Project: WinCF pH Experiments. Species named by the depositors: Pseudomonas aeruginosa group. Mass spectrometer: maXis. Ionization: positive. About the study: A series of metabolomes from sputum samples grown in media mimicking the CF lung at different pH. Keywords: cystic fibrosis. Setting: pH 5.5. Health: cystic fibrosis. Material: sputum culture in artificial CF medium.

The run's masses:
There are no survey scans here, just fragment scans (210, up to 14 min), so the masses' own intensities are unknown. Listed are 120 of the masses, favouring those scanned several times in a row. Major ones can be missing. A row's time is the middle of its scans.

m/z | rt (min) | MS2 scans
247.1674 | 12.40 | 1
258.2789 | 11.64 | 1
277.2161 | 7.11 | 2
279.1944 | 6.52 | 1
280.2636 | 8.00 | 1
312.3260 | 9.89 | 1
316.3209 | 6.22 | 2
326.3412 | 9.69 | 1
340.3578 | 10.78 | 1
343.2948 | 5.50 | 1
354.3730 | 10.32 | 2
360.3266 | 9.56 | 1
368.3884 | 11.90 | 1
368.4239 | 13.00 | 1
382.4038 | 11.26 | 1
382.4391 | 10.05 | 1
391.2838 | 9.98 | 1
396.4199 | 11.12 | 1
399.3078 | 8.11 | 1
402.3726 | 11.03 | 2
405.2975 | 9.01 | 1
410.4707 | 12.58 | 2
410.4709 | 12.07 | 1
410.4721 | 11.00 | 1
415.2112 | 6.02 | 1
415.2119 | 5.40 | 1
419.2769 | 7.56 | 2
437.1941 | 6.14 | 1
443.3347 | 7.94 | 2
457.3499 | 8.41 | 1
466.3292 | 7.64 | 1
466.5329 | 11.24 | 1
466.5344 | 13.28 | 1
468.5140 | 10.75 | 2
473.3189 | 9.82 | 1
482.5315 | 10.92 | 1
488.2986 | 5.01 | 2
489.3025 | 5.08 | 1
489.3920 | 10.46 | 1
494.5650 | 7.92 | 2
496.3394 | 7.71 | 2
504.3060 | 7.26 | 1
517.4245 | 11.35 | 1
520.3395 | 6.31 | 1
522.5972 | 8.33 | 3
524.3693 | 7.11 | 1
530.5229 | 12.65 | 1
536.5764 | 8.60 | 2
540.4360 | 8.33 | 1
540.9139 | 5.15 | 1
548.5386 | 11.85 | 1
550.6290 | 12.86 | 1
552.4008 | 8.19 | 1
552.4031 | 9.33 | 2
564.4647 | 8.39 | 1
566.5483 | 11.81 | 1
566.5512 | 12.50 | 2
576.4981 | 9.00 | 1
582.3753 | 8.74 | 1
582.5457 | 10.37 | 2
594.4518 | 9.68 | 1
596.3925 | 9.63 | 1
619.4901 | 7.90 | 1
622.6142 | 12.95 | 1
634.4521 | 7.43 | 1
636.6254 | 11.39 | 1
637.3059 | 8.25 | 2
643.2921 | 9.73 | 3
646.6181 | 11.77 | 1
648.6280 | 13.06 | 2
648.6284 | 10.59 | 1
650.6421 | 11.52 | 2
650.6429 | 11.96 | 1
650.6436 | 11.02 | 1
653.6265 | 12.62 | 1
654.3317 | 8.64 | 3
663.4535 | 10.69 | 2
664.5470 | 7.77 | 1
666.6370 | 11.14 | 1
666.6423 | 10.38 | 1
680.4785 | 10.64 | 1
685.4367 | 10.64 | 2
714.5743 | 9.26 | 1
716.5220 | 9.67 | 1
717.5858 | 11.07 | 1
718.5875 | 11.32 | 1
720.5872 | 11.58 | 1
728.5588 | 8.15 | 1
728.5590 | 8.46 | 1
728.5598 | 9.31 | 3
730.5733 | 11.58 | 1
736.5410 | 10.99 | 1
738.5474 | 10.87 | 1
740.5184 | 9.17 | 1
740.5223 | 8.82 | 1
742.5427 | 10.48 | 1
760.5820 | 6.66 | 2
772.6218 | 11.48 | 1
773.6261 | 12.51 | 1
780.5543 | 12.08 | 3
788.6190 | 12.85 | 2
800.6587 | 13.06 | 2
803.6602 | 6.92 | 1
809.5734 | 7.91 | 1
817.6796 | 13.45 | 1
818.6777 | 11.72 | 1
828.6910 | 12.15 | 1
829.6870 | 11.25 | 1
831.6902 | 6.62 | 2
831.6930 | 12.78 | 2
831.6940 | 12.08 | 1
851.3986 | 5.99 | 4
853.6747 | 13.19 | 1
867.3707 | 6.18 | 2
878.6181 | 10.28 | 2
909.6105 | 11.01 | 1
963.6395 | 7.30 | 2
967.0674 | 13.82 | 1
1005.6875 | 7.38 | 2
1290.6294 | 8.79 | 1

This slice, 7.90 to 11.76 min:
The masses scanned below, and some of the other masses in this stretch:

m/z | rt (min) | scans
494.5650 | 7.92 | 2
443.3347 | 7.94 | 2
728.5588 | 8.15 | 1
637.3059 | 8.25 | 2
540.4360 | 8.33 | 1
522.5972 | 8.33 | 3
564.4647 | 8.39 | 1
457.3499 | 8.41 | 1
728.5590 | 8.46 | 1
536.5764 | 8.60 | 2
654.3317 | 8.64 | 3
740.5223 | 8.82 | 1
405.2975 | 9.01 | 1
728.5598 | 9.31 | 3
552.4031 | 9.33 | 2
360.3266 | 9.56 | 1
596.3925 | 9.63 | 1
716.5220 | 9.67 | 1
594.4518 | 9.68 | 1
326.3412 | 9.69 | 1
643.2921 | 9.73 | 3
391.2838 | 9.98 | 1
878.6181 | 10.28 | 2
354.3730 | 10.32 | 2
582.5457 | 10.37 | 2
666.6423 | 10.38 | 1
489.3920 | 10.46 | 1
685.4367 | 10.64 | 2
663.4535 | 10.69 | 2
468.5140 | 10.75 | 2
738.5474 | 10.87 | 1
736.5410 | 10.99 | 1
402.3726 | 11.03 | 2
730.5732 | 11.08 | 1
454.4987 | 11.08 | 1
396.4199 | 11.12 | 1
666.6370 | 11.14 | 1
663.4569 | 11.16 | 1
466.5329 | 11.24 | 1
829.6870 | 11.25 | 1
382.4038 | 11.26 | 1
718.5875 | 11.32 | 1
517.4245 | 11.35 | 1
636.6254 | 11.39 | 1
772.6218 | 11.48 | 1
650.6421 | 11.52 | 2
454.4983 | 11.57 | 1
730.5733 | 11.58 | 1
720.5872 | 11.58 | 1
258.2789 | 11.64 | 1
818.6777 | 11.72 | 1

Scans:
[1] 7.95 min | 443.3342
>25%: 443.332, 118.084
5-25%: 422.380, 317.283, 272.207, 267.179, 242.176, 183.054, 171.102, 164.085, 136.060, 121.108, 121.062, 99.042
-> No formula scored well. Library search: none.

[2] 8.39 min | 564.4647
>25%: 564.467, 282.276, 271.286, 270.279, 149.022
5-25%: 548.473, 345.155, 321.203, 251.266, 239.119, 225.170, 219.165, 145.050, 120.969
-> No formula scored well. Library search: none.

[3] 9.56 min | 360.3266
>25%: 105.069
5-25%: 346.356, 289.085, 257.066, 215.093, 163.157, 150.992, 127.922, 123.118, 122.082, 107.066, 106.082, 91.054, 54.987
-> Tentative composition C24H42NO+. Some main peaks are unassigned, so the spectrum may be mixed.

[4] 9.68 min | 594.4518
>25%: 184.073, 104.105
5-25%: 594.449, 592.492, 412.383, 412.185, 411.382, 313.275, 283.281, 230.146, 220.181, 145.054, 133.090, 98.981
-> A weak lead: PC O-23:0, C31H64NO7P, [M+H]+.

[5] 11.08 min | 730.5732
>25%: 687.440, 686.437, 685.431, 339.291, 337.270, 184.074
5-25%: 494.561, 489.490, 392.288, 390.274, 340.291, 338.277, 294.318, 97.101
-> Ion formula C41H81NO7P+; adduct and structure open.

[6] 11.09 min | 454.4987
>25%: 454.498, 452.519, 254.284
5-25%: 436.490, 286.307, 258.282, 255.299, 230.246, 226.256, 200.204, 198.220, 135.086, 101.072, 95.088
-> Tentative composition C30H64NO+.

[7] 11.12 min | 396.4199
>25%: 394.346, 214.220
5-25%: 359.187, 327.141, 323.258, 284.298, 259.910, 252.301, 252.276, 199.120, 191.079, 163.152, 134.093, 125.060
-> Tentative composition C26H54NO+. A better scan would help confirm this. Some main peaks are unassigned, so the spectrum may be mixed.

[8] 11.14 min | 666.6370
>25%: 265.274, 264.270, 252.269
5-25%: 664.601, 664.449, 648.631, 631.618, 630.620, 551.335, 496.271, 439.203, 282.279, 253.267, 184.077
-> Ion formula C42H84NO4+; adduct and structure open.

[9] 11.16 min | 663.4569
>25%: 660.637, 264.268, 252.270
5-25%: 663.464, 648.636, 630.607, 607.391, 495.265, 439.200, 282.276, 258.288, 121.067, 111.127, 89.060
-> Ion formula C42H64O4P+; adduct and structure open. A better scan would help confirm this. Some main peaks are unassigned, so the spectrum may be mixed.

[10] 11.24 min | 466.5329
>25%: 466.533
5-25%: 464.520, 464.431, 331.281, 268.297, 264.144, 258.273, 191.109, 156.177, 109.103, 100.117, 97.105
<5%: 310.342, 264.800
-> Tentative composition C32H68N+. A better scan would help confirm this.

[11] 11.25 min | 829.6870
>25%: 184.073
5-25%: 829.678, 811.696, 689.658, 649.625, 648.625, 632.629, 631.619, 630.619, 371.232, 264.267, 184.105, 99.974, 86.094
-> Precursor loses C6H12O6 to 649.625. No formula scored well. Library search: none.

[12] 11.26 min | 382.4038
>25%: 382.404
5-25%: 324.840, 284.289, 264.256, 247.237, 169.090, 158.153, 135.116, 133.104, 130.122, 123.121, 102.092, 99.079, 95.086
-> Tentative composition C25H52NO+. A better scan would help confirm this. Some main peaks are unassigned, so the spectrum may be mixed.

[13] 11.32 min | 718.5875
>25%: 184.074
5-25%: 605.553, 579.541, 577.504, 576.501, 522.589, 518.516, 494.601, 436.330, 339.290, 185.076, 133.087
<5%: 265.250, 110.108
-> Tentative composition C39H81N3O6P+. Confidence 0.66.
Peak assignments: 577.504: C32H70N2O4P+ loss of C7H11NO2 | 436.330: C21H47N3O4P+

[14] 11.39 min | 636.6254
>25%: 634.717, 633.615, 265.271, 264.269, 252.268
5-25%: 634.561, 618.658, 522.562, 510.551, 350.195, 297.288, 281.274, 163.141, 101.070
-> Ion formula C41H82NO3+; adduct and structure open. A better scan would help confirm this. Some main peaks are unassigned, so the spectrum may be mixed.

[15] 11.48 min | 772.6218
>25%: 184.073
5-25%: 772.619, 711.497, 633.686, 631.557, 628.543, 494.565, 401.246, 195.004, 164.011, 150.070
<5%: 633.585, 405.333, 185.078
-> Likely formula C44H86NO7P ([M+H]+, ion C44H87NO7P+). Confidence 0.95. Likely class: Glycerophospholipids.
Peak assignments: 772.619: C44H87NO7P+ (precursor) | 633.585: C41H77O4+ loss of C3H10NO3P | 628.543: C37H75NO4P+ loss of C7H12O3 | 494.565: C34H72N+ | 405.333: C26H45O3+ | 195.004: C5H8O6P+ | 164.011: C4H7NO4P+

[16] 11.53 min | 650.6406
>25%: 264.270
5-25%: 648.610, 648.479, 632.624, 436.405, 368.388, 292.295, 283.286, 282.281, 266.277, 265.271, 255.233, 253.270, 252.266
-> Ion formula C42H84NO3+; adduct and structure open. A better scan would help confirm this.

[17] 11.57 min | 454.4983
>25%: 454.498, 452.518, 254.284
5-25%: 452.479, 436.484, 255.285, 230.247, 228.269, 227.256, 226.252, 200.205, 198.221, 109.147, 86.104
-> Tentative composition C30H64NO+.

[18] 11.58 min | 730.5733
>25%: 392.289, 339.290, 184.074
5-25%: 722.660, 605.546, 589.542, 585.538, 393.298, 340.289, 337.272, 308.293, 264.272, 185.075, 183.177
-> Tentative composition C41H81NO7P+. Confidence 0.74. Likely class: Glycerophospholipids.
Peak assignments: 605.546: C39H73O4+ loss of C2H8NO3P | 585.538: C36H74O3P+ loss of C5H7NO4 | 393.298: C24H41O4+ | 392.289: C24H40O4+• | 339.290: C21H39O3+ | 337.272: C21H37O3+ | 308.293: C20H38NO+

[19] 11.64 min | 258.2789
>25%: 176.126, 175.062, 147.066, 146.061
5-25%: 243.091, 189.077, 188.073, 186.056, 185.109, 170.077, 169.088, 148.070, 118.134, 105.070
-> Tentative composition C16H36NO+. Some main peaks are unassigned, so the spectrum may be mixed.

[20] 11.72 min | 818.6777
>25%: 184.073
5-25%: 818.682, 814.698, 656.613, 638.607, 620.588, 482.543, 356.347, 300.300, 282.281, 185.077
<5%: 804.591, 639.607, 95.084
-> Tentative composition C46H94N2O7P+. What was isolated is the M+1 isotope of that ion. Confidence 0.61.

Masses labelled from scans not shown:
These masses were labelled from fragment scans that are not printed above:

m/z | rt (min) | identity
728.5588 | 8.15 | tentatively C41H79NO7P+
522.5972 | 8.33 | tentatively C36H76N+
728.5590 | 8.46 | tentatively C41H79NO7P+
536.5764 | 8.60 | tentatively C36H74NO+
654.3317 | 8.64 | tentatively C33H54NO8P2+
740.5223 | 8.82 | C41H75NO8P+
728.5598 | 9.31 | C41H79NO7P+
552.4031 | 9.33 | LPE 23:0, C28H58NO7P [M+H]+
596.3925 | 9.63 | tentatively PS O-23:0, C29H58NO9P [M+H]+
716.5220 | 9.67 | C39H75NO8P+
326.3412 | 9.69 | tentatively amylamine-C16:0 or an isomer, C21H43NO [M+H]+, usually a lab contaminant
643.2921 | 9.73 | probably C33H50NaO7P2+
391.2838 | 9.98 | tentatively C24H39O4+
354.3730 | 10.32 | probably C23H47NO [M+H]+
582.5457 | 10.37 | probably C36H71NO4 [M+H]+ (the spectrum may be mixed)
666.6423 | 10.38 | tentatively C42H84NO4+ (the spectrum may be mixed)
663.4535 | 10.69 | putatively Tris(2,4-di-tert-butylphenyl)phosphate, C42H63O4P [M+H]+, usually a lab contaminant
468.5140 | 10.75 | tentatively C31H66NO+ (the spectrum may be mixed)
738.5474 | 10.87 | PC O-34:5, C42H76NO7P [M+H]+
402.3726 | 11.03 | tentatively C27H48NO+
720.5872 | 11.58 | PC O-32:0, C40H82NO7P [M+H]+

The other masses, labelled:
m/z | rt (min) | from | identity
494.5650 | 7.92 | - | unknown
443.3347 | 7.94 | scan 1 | unknown
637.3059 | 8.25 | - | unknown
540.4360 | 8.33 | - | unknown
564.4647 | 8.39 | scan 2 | unknown
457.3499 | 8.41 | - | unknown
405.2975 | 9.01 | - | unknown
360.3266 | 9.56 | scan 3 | tentatively C24H42NO+ (the spectrum may be mixed)
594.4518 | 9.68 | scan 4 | tentatively PC O-23:0, C31H64NO7P [M+H]+
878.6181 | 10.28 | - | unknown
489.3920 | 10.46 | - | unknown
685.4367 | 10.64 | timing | probably [M+Na]+ of the molecule that gives 663.4535 (putatively Tris(2,4-di-tert-butylphenyl)phosphate), usually a lab contaminant
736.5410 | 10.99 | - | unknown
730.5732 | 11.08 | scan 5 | probably C41H81NO7P+
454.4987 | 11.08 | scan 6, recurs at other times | tentatively C30H64NO+ (perhaps background, or a peak's tail)
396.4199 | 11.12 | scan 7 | tentatively C26H54NO+ (the spectrum may be mixed)
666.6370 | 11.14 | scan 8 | probably C42H84NO4+
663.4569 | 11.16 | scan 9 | probably C42H64O4P+ (the spectrum may be mixed)
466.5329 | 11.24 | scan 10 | tentatively C32H68N+
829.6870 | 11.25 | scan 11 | unknown
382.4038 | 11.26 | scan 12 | tentatively C25H52NO+ (the spectrum may be mixed)
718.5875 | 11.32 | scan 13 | tentatively C39H81N3O6P+
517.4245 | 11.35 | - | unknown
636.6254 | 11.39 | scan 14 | probably C41H82NO3+ (the spectrum may be mixed)
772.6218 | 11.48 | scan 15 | probably C44H86NO7P [M+H]+
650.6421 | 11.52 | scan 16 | probably C42H84NO3+
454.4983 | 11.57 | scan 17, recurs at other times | tentatively C30H64NO+ (perhaps background, or a peak's tail)
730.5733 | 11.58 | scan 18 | tentatively C41H81NO7P+
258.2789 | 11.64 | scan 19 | tentatively C16H36NO+ (the spectrum may be mixed)
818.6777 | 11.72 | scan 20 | perhaps an isotope peak of C46H94N2O7P+

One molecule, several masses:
- At 10.69 min, 2 masses probably come from one molecule, putatively Tris(2,4-di-tert-butylphenyl)phosphate (C42H63O4P), usually a lab contaminant: 663.4535 [M+H]+ and 685.4367 [M+Na]+.